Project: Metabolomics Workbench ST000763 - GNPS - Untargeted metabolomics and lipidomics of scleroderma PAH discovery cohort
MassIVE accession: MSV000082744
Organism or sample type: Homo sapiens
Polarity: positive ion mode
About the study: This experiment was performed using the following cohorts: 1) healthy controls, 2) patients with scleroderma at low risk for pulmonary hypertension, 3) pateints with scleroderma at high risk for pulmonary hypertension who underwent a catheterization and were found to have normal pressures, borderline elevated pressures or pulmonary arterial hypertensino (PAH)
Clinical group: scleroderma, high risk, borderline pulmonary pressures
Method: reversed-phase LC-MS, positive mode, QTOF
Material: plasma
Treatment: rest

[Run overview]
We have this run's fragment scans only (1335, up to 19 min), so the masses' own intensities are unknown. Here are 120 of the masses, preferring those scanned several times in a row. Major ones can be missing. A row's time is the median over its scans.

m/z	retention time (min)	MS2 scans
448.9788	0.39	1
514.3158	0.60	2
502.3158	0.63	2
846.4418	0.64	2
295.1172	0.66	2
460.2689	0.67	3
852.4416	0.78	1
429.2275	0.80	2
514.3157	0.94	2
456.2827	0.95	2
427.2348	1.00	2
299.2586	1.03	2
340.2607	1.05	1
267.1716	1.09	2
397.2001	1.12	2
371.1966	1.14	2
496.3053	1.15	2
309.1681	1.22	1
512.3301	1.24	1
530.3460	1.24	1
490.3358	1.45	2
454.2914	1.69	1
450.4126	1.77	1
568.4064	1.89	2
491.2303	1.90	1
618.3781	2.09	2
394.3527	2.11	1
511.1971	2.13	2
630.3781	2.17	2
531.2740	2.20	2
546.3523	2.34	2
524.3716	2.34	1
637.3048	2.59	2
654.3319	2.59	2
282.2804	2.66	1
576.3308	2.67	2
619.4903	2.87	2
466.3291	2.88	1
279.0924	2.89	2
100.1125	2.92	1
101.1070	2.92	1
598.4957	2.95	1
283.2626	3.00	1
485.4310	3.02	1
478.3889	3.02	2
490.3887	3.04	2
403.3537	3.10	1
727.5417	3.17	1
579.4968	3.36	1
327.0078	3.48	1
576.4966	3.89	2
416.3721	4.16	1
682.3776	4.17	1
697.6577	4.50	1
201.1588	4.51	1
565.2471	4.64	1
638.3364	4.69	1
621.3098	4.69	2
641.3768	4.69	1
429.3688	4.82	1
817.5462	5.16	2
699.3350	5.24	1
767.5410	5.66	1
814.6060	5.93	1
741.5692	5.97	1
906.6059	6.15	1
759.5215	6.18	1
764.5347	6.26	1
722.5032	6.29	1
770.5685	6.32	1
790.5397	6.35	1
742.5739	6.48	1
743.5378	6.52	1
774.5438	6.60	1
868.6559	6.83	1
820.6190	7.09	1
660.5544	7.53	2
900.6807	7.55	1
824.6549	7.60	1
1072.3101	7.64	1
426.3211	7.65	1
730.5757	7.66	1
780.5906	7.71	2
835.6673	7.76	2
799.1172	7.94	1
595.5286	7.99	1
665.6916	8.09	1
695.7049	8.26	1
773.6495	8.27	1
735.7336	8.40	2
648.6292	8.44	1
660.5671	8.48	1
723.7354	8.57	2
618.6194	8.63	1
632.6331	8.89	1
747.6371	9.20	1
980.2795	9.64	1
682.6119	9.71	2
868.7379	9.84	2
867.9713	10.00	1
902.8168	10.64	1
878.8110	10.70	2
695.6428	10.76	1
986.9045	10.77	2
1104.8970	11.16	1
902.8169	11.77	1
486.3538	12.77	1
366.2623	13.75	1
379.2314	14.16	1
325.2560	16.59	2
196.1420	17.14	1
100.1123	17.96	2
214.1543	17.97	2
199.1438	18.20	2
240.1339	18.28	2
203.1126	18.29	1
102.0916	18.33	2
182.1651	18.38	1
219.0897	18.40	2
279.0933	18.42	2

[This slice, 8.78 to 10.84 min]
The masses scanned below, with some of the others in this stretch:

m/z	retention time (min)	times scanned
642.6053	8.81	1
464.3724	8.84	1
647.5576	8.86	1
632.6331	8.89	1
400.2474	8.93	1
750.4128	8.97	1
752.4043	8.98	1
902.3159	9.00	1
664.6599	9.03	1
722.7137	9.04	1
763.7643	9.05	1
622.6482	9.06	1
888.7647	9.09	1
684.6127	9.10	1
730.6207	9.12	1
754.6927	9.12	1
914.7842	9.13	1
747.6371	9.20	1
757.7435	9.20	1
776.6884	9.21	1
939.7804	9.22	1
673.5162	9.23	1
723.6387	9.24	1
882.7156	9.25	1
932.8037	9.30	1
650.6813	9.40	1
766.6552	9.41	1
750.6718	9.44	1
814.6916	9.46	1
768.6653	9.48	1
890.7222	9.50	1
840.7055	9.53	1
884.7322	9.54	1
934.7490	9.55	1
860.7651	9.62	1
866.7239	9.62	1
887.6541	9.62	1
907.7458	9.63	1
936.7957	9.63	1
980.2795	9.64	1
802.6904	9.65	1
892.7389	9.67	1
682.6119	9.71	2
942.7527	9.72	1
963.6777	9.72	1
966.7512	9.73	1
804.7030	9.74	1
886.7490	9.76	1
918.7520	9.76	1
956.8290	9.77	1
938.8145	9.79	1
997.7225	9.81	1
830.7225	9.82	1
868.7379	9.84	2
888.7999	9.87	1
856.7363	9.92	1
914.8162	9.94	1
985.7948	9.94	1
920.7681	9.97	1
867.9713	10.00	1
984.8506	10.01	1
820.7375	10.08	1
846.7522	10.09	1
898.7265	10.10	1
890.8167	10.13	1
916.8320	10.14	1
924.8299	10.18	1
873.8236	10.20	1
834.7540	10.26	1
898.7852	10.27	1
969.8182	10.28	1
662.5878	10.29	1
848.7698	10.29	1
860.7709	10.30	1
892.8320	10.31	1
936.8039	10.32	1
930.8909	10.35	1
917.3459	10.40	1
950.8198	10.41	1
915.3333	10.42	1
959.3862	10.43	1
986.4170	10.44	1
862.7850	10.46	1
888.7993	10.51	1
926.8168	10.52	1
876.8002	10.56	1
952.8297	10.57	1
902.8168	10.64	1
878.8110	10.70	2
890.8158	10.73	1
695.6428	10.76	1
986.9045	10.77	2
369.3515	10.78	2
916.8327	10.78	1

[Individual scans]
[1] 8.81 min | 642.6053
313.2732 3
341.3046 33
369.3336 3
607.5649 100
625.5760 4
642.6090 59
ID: Level 3: DG 18:0_18:0 | C39H76O5 | [M+NH4]+.
Peak formulas, by exact mass: 341.3046 = C21H41O3+; 607.5649 = C39H75O4+ loss of H2O + NH3; 642.6090 = C39H80NO5+ (precursor)

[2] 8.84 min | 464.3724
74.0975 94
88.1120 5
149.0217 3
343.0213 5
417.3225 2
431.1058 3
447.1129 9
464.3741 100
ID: Best ion formula, uncertain: C28H50NO4+.
Peak formulas, by exact mass: 74.0975 = C4H12N+; 88.1120 = C5H14N+; 464.3741 = C28H50NO4+ (precursor)

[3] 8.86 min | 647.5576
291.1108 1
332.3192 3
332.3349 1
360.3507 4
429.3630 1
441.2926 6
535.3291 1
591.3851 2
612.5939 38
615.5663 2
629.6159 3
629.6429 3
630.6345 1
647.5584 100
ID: Comes out with scan 1, and the two masses fit one molecule, C39H76O5, as [M+NH4]+ there and [M+Na]+ here. So this ion is probably C39H76NaO5+.

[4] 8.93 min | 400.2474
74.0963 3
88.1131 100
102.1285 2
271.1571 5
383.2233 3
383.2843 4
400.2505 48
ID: Low-mass fragments fit 88.1131 C5H14N+. Tentative formulas, best first: C24H34NO4+ 0.75.

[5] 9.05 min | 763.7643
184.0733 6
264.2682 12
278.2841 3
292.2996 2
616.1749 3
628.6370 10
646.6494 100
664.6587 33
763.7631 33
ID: C49H99N2O3+; most likely C49H95NO3 as [M+NH4]+. No structure assigned.
Peak formulas, by exact mass: 264.2682 = C18H34N+; 646.6494 = C43H84NO2+; 664.6587 = C43H86NO3+ loss of C6H13N; 763.7631 = C49H99N2O3+ (precursor)

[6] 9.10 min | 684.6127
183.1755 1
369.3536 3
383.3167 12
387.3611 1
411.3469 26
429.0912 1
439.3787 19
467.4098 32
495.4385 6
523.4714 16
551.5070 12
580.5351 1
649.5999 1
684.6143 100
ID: The ion is C41H82NO6+.
Peak formulas, by exact mass: 369.3536 = C27H45+; 383.3167 = C23H43O4+; 411.3469 = C25H47O4+; 439.3787 = C27H51O4+; 467.4098 = C29H55O4+; 495.4385 = C31H59O4+; 523.4714 = C33H63O4+; 580.5351 = C36H70NO4+; 684.6143 = C41H82NO6+ (precursor)

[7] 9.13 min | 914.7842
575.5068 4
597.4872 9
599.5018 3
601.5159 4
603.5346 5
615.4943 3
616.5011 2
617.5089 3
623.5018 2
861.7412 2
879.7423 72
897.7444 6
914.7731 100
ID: C57H104NO7+; most likely C57H100O7 as [M+NH4]+. No structure assigned.
Peak formulas, by exact mass: 575.5068 = C37H67O4+; 597.4872 = C39H65O4+; 599.5018 = C39H67O4+; 603.5346 = C39H71O4+; 879.7423 = C57H99O6+ loss of H2O + NH3; 914.7731 = C57H104NO7+ (precursor)

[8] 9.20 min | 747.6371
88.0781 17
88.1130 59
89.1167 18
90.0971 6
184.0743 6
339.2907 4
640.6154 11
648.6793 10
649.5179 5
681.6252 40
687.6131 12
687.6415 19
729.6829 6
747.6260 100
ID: Best ion formula, uncertain: C49H83N2O3+. Another ion of the same compound would help confirm this.

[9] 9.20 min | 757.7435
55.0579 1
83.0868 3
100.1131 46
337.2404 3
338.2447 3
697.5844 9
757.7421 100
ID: Low-mass fragments fit 100.1131 C6H14N+, 83.0868 C6H11+.

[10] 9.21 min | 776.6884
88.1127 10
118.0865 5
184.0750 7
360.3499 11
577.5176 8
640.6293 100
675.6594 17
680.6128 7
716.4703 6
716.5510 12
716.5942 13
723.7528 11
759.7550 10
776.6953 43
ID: Low-mass fragments fit 118.0865 C5H12NO2+, 88.1127 C5H14N+.

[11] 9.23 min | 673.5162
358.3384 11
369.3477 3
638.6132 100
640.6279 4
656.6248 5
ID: Reads as inorganic or metal-containing ion. This scan alone may not settle the call.

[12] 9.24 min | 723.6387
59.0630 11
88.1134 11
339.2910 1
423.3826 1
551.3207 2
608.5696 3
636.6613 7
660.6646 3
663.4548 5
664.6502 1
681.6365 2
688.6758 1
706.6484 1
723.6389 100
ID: Best ion formula, uncertain: C47H83N2O3+. Another ion of the same compound would help confirm this.

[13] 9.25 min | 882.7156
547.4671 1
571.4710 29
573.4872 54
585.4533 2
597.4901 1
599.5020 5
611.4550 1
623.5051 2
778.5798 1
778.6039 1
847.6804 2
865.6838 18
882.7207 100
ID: C55H96NO7+; most likely C55H92O7 as [M+NH4]+. No structure assigned.
Peak formulas, by exact mass: 571.4710 = C37H63O4+; 573.4872 = C37H65O4+; 599.5020 = C39H67O4+; 882.7207 = C55H96NO7+ (precursor)

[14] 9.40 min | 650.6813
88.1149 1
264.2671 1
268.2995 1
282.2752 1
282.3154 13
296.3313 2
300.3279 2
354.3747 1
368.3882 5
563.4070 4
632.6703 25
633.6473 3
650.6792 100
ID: C43H88NO2+; most likely C43H87NO2 as [M+H]+. No structure assigned. Likely class: Sphingolipids.
Peak formulas, by exact mass: 268.2995 = C18H38N+; 282.3154 = C19H40N+; 296.3313 = C20H42N+; 300.3279 = C19H42NO+; 368.3882 = C24H50NO+; 632.6703 = C43H86NO+ loss of H2O; 650.6792 = C43H88NO2+ (precursor)
Candidates for C43H87NO2 [M+H]+, with the chance of each: CCCCCCCCCCCCCCCCCCCCCCCC(=O)NC(CC)C(O)CCCCCCCCCCCCCCC (in silico), p=8%; CCCCCCCCCCCCCCCCCCCCCCCC(=O)NC(C)C(O)CCCCCCCCCCCCCCCC (in silico), p=7%; other, p=85%

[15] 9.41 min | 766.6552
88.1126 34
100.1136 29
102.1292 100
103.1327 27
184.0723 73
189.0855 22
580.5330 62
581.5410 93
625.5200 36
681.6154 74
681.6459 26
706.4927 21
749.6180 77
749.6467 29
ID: Low-mass fragments fit 88.1126 C5H14N+.

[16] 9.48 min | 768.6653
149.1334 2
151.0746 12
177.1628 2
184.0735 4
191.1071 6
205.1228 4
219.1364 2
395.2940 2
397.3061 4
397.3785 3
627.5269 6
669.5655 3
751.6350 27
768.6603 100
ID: Low-mass fragments fit 149.1334 C11H17+.

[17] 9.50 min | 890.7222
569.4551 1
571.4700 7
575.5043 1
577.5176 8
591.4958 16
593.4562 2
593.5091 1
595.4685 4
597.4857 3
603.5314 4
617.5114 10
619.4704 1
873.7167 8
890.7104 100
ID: The ion is C57H96NO6+.
Peak formulas, by exact mass: 569.4551 = C37H61O4+; 571.4700 = C37H63O4+; 575.5043 = C37H67O4+; 577.5176 = C37H69O4+; 591.4958 = C37H67O5+; 593.4562 = C39H61O4+; 597.4857 = C39H65O4+; 617.5114 = C39H69O5+; 619.4704 = C41H63O4+; 873.7167 = C57H95NO5+•

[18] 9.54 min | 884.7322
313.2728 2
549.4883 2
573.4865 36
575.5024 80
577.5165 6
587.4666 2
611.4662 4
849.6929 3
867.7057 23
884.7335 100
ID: Best ion formula, uncertain: C55H98NO7+.
Peak formulas, by exact mass: 573.4865 = C37H65O4+; 575.5024 = C37H67O4+; 577.5165 = C37H69O4+; 611.4662 = C39H63O5+; 867.7057 = C55H95O7+ loss of NH3; 884.7335 = C55H98NO7+ (precursor)

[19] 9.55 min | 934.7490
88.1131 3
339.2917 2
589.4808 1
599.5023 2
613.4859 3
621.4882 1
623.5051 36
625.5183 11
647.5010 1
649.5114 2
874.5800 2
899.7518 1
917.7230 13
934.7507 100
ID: C59H100NO7+; most likely C59H96O7 as [M+NH4]+. No structure assigned.
Peak formulas, by exact mass: 339.2917 = C21H39O3+; 599.5023 = C39H67O4+; 613.4859 = C39H65O5+; 621.4882 = C41H65O4+; 623.5051 = C41H67O4+; 625.5183 = C41H69O4+; 917.7230 = C59H97O7+ loss of NH3; 934.7507 = C59H100NO7+ (precursor)

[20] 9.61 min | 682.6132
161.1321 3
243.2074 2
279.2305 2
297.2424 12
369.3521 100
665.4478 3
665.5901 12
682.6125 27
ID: Lipid CE 18:2;O (C45H76O3, [M+NH4]+); chains and positions are not fixed.
Peak formulas, by exact mass: 297.2424 = C18H33O3+; 369.3521 = C27H45+; 665.5901 = C45H77O3+ loss of NH3; 682.6125 = C45H80NO3+ (precursor)

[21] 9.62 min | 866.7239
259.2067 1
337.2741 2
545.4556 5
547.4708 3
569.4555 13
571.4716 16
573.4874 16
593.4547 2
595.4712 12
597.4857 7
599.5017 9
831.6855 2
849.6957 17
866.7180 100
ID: triacylglycerol; TG 52:7; C55H92O6; [M+NH4]+.
Peak formulas, by exact mass: 259.2067 = C18H27O+; 337.2741 = C21H37O3+; 545.4556 = C35H61O4+; 547.4708 = C35H63O4+; 569.4555 = C37H61O4+; 571.4716 = C37H63O4+; 573.4874 = C37H65O4+; 593.4547 = C39H61O4+; 595.4712 = C39H63O4+; 597.4857 = C39H65O4+; 599.5017 = C39H67O4+; 831.6855 = C55H91O5+ loss of H2O + NH3; 849.6957 = C55H93O6+ loss of NH3; 866.7180 = C55H96NO6+ (precursor)

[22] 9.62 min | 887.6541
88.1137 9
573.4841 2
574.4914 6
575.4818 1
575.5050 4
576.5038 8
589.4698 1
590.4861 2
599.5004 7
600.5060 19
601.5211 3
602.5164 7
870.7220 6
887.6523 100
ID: Appears at about the same time as scan 21, and together they fit one molecule, C55H92O6, as [M+NH4]+ there and [M+K]+ here. The ion is then C55H92KO6+.
Peak formulas, by exact mass: 573.4841 = C39H66K+; 574.4914 = C39H67K+•; 575.5050 = C37H67O4+; 576.5038 = C39H69K+•; 590.4861 = C39H67KO+•; 600.5060 = C41H69K+•; 601.5211 = C39H69O4+; 602.5164 = C41H71K+•; 887.6523 = C55H92KO6+ (precursor)

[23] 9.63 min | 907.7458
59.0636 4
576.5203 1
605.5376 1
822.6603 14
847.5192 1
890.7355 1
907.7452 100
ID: Best ion formula, uncertain: C57H99N2O6+. Another ion of the same compound would help confirm this.
Peak formulas, by exact mass: 822.6603 = C52H88NO6+ loss of C5H11N; 907.7452 = C57H99N2O6+ (precursor)

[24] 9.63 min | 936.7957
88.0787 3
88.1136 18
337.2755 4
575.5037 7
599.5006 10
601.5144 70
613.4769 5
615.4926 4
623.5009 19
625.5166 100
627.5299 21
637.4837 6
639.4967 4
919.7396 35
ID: Level 4: C60H106NO6+.
Peak formulas, by exact mass: 337.2755 = C21H37O3+; 575.5037 = C37H67O4+; 599.5006 = C39H67O4+; 623.5009 = C41H67O4+; 625.5166 = C41H69O4+; 637.4837 = C41H65O5+; 639.4967 = C41H67O5+

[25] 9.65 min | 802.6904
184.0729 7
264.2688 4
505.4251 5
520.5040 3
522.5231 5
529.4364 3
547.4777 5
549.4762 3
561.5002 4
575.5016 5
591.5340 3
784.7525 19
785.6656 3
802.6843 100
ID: The ion is best explained as C50H92NO6+.
Peak formulas, by exact mass: 264.2688 = C18H34N+; 505.4251 = C32H57O4+; 520.5040 = C38H64+•; 522.5231 = C34H68NO2+; 549.4762 = C34H63NO4+•; 575.5016 = C37H67O4+; 591.5340 = C38H71O4+; 785.6656 = C50H89O6+ loss of NH3; 802.6843 = C50H92NO6+ (precursor)

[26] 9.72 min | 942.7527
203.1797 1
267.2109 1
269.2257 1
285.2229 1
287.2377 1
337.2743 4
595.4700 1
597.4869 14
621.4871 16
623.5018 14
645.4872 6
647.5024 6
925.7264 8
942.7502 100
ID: [M+NH4]+ of TG 58:11, C61H96O6 (rule-based lipid annotation).
Peak formulas, by exact mass: 203.1797 = C15H23+; 267.2109 = C20H27+; 269.2257 = C20H29+; 285.2229 = C20H29O+; 287.2377 = C20H31O+; 337.2743 = C21H37O3+; 595.4700 = C39H63O4+; 597.4869 = C39H65O4+; 621.4871 = C41H65O4+; 623.5018 = C41H67O4+; 645.4872 = C43H65O4+; 647.5024 = C43H67O4+; 925.7264 = C61H97O6+ loss of NH3; 942.7502 = C61H100NO6+ (precursor)

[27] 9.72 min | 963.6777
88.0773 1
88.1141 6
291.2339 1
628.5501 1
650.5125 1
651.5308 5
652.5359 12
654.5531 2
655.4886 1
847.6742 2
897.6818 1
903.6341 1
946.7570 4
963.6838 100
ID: Elutes with scan 26, and together they fit one molecule, C61H96O6, as [M+NH4]+ there and [M+K]+ here. The ion is then C61H96KO6+.
Peak formulas, by exact mass: 291.2339 = C19H31O2+; 652.5359 = C45H73K+•; 654.5531 = C45H75K+•; 655.4886 = C43H68KO2+; 847.6742 = C57H92KO2+; 903.6341 = C58H88KO5+ loss of C3H8O; 963.6838 = C61H96KO6+ (precursor)

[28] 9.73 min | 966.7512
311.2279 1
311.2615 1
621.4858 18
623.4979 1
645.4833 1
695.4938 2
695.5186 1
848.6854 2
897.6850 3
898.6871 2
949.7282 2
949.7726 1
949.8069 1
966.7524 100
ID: C63H100NO6+; most likely C63H96O6 as [M+NH4]+. No structure assigned.
Peak formulas, by exact mass: 621.4858 = C41H65O4+; 695.4938 = C46H65NO4+•; 897.6850 = C58H91NO6+•; 898.6871 = C62H90O4+•; 949.7282 = C63H97O6+ loss of NH3; 966.7524 = C63H100NO6+ (precursor)

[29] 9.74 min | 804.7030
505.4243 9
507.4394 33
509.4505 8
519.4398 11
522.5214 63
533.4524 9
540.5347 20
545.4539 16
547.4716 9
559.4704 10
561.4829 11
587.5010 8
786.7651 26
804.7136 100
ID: The ion is C50H94NO6+.
Peak formulas, by exact mass: 505.4243 = C32H57O4+; 507.4394 = C32H59O4+; 519.4398 = C33H59O4+; 540.5347 = C34H70NO3+; 545.4539 = C35H61O4+; 547.4716 = C35H63O4+; 559.4704 = C36H63O4+; 587.5010 = C38H67O4+; 804.7136 = C50H94NO6+ (precursor)

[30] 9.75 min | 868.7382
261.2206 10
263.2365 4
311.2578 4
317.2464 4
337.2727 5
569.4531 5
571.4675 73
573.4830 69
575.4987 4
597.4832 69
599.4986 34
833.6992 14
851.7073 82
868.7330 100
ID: Formula only (level 4): ion C55H98NO6+; adduct uncertain.
Peak formulas, by exact mass: 261.2206 = C18H29O+; 263.2365 = C18H31O+; 311.2578 = C19H35O3+; 317.2464 = C21H33O2+; 337.2727 = C21H37O3+; 833.6992 = C55H93O5+ loss of H2O + NH3; 868.7330 = C55H98NO6+ (precursor)

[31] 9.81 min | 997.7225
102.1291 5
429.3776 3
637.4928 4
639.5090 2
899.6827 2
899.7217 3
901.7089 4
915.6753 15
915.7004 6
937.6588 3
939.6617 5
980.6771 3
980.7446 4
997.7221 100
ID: Best ion formula, uncertain: C65H98NaO6+. Another ion of the same compound would help confirm this.

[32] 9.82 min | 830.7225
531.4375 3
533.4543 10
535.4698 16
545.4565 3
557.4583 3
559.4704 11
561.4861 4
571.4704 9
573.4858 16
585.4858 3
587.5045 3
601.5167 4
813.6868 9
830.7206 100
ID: The ion is C52H96NO6+. Likely class: Glycerolipids.
Peak formulas, by exact mass: 533.4543 = C34H61O4+; 535.4698 = C34H63O4+; 545.4565 = C35H61O4+; 557.4583 = C36H61O4+; 559.4704 = C36H63O4+; 561.4861 = C36H65O4+; 571.4704 = C37H63O4+; 573.4858 = C37H65O4+; 585.4858 = C38H65O4+; 587.5045 = C38H67O4+; 601.5167 = C39H69O4+; 830.7206 = C52H96NO6+ (precursor)

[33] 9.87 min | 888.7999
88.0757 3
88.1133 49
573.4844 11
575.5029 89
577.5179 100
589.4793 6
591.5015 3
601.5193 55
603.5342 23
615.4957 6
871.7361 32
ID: The ion is C56H106NO6+. Likely class: Glycerolipids.
Peak formulas, by exact mass: 575.5029 = C37H67O4+; 577.5179 = C37H69O4+; 601.5193 = C39H69O4+; 603.5342 = C39H71O4+

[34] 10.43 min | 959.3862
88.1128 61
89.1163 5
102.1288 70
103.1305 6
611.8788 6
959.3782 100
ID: Low-mass fragments fit 102.1288 C6H16N+, 88.1128 C5H14N+.

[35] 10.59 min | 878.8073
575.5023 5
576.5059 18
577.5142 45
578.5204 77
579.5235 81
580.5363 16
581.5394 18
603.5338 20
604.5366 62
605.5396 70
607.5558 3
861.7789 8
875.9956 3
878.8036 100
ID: The ion is C55H106NO6+. What was isolated is the M+2 isotope of that ion.

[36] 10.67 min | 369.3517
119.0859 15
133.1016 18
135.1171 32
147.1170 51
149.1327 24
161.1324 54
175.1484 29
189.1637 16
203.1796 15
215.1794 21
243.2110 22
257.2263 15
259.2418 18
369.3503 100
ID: The ion is C27H45+. Likely class: Steroids and steroid derivatives.
Peak formulas, by exact mass: 119.0859 = C9H11+; 133.1016 = C10H13+; 135.1171 = C10H15+; 147.1170 = C11H15+; 149.1327 = C11H17+; 161.1324 = C12H17+; 175.1484 = C13H19+; 189.1637 = C14H21+; 203.1796 = C15H23+; 215.1794 = C16H23+; 243.2110 = C18H27+; 257.2263 = C19H29+; 259.2418 = C19H31+; 369.3503 = C27H45+ (precursor)

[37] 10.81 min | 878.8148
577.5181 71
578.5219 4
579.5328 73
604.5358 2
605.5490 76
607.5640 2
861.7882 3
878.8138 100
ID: Lipid: TG 52:1 (C55H104O6, [M+NH4]+). Sum composition; the individual chains are not resolved.
Peak formulas, by exact mass: 577.5181 = C37H69O4+; 579.5328 = C37H71O4+; 605.5490 = C39H73O4+; 878.8138 = C55H108NO6+ (precursor)

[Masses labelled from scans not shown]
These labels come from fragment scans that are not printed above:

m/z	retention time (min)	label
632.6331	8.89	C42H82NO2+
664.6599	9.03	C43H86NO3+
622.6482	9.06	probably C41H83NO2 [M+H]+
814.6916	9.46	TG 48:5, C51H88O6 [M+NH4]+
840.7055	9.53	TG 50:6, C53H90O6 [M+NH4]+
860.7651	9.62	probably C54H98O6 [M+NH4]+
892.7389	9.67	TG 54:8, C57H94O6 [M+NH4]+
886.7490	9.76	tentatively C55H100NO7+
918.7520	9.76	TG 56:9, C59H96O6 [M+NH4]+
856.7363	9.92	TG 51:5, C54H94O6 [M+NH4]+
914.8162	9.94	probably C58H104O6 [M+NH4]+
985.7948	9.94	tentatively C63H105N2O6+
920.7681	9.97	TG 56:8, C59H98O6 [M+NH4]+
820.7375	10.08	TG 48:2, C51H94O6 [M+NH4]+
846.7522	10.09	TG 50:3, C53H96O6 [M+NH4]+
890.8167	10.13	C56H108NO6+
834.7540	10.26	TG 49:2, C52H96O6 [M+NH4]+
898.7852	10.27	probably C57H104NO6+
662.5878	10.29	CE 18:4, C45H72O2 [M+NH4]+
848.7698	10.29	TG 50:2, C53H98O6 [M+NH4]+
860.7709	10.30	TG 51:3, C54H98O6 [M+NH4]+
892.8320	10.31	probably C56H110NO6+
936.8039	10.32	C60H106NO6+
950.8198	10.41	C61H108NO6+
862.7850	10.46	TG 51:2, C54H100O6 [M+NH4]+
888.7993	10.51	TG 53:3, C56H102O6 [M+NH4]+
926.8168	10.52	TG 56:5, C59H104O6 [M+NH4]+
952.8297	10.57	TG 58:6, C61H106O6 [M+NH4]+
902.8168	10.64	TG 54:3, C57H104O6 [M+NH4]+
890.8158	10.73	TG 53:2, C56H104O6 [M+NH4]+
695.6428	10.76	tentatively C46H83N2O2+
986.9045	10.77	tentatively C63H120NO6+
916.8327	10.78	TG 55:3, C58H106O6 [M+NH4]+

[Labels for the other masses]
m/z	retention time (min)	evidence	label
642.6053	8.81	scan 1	DG 18:0_18:0, C39H76O5 [M+NH4]+
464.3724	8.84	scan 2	tentatively C28H50NO4+
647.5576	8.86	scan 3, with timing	probably [M+Na]+ of the molecule that gives 642.6053 (DG 18:0_18:0)
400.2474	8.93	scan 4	not assigned
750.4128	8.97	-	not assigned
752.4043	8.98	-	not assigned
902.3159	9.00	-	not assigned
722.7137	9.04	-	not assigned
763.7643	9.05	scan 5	probably C49H95NO3 [M+NH4]+
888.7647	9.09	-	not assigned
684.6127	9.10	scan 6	C41H82NO6+
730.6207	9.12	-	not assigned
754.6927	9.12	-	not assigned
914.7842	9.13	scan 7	probably C57H100O7 [M+NH4]+
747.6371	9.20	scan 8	tentatively C49H83N2O3+
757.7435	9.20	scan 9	not assigned
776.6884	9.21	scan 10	not assigned
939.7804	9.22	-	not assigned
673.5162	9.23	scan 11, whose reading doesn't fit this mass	not assigned
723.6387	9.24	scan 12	tentatively C47H83N2O3+
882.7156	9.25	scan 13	probably C55H92O7 [M+NH4]+
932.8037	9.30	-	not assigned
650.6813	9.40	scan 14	probably C43H87NO2 [M+H]+
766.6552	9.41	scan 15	not assigned
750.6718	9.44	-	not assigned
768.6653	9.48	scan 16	not assigned
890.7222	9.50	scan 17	C57H96NO6+
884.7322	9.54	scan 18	tentatively C55H98NO7+
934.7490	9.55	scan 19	probably C59H96O7 [M+NH4]+
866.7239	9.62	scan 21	TG 52:7, C55H92O6 [M+NH4]+
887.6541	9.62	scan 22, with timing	probably [M+K]+ of the molecule that gives 866.7239 (TG 52:7)
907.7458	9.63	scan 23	tentatively C57H99N2O6+
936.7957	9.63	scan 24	C60H106NO6+
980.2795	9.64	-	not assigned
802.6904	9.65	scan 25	C50H92NO6+
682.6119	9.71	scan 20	CE 18:2;O, C45H76O3 [M+NH4]+
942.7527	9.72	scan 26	TG 58:11, C61H96O6 [M+NH4]+
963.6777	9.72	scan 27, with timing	probably [M+K]+ of the molecule that gives 942.7527 (TG 58:11)
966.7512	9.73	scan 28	probably C63H96O6 [M+NH4]+
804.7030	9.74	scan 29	C50H94NO6+
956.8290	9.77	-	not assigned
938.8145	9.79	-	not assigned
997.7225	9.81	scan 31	tentatively C65H98NaO6+
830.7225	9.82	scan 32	C52H96NO6+
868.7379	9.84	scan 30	C55H98NO6+
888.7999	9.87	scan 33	C56H106NO6+
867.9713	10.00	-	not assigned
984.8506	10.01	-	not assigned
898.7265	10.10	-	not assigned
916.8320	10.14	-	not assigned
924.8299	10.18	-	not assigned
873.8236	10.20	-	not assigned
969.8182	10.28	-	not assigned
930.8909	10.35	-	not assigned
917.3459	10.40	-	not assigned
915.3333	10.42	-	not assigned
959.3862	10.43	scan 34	not assigned
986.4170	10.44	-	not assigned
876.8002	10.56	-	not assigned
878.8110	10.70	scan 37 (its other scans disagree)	TG 52:1, C55H104O6 [M+NH4]+
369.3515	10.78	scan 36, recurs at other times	C27H45+ (perhaps background, or a peak's tail)

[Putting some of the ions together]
- At 8.81 min, 2 masses probably come from one molecule, DG 18:0_18:0 (C39H76O5): 642.6053 [M+NH4]+ and 647.5576 [M+Na]+.
- At 9.62 min, 2 masses probably come from one molecule, TG 52:7 (C55H92O6): 866.7239 [M+NH4]+ and 887.6541 [M+K]+.
- At 9.72 min, 2 masses probably come from one molecule, TG 58:11 (C61H96O6): 942.7527 [M+NH4]+ and 963.6777 [M+K]+.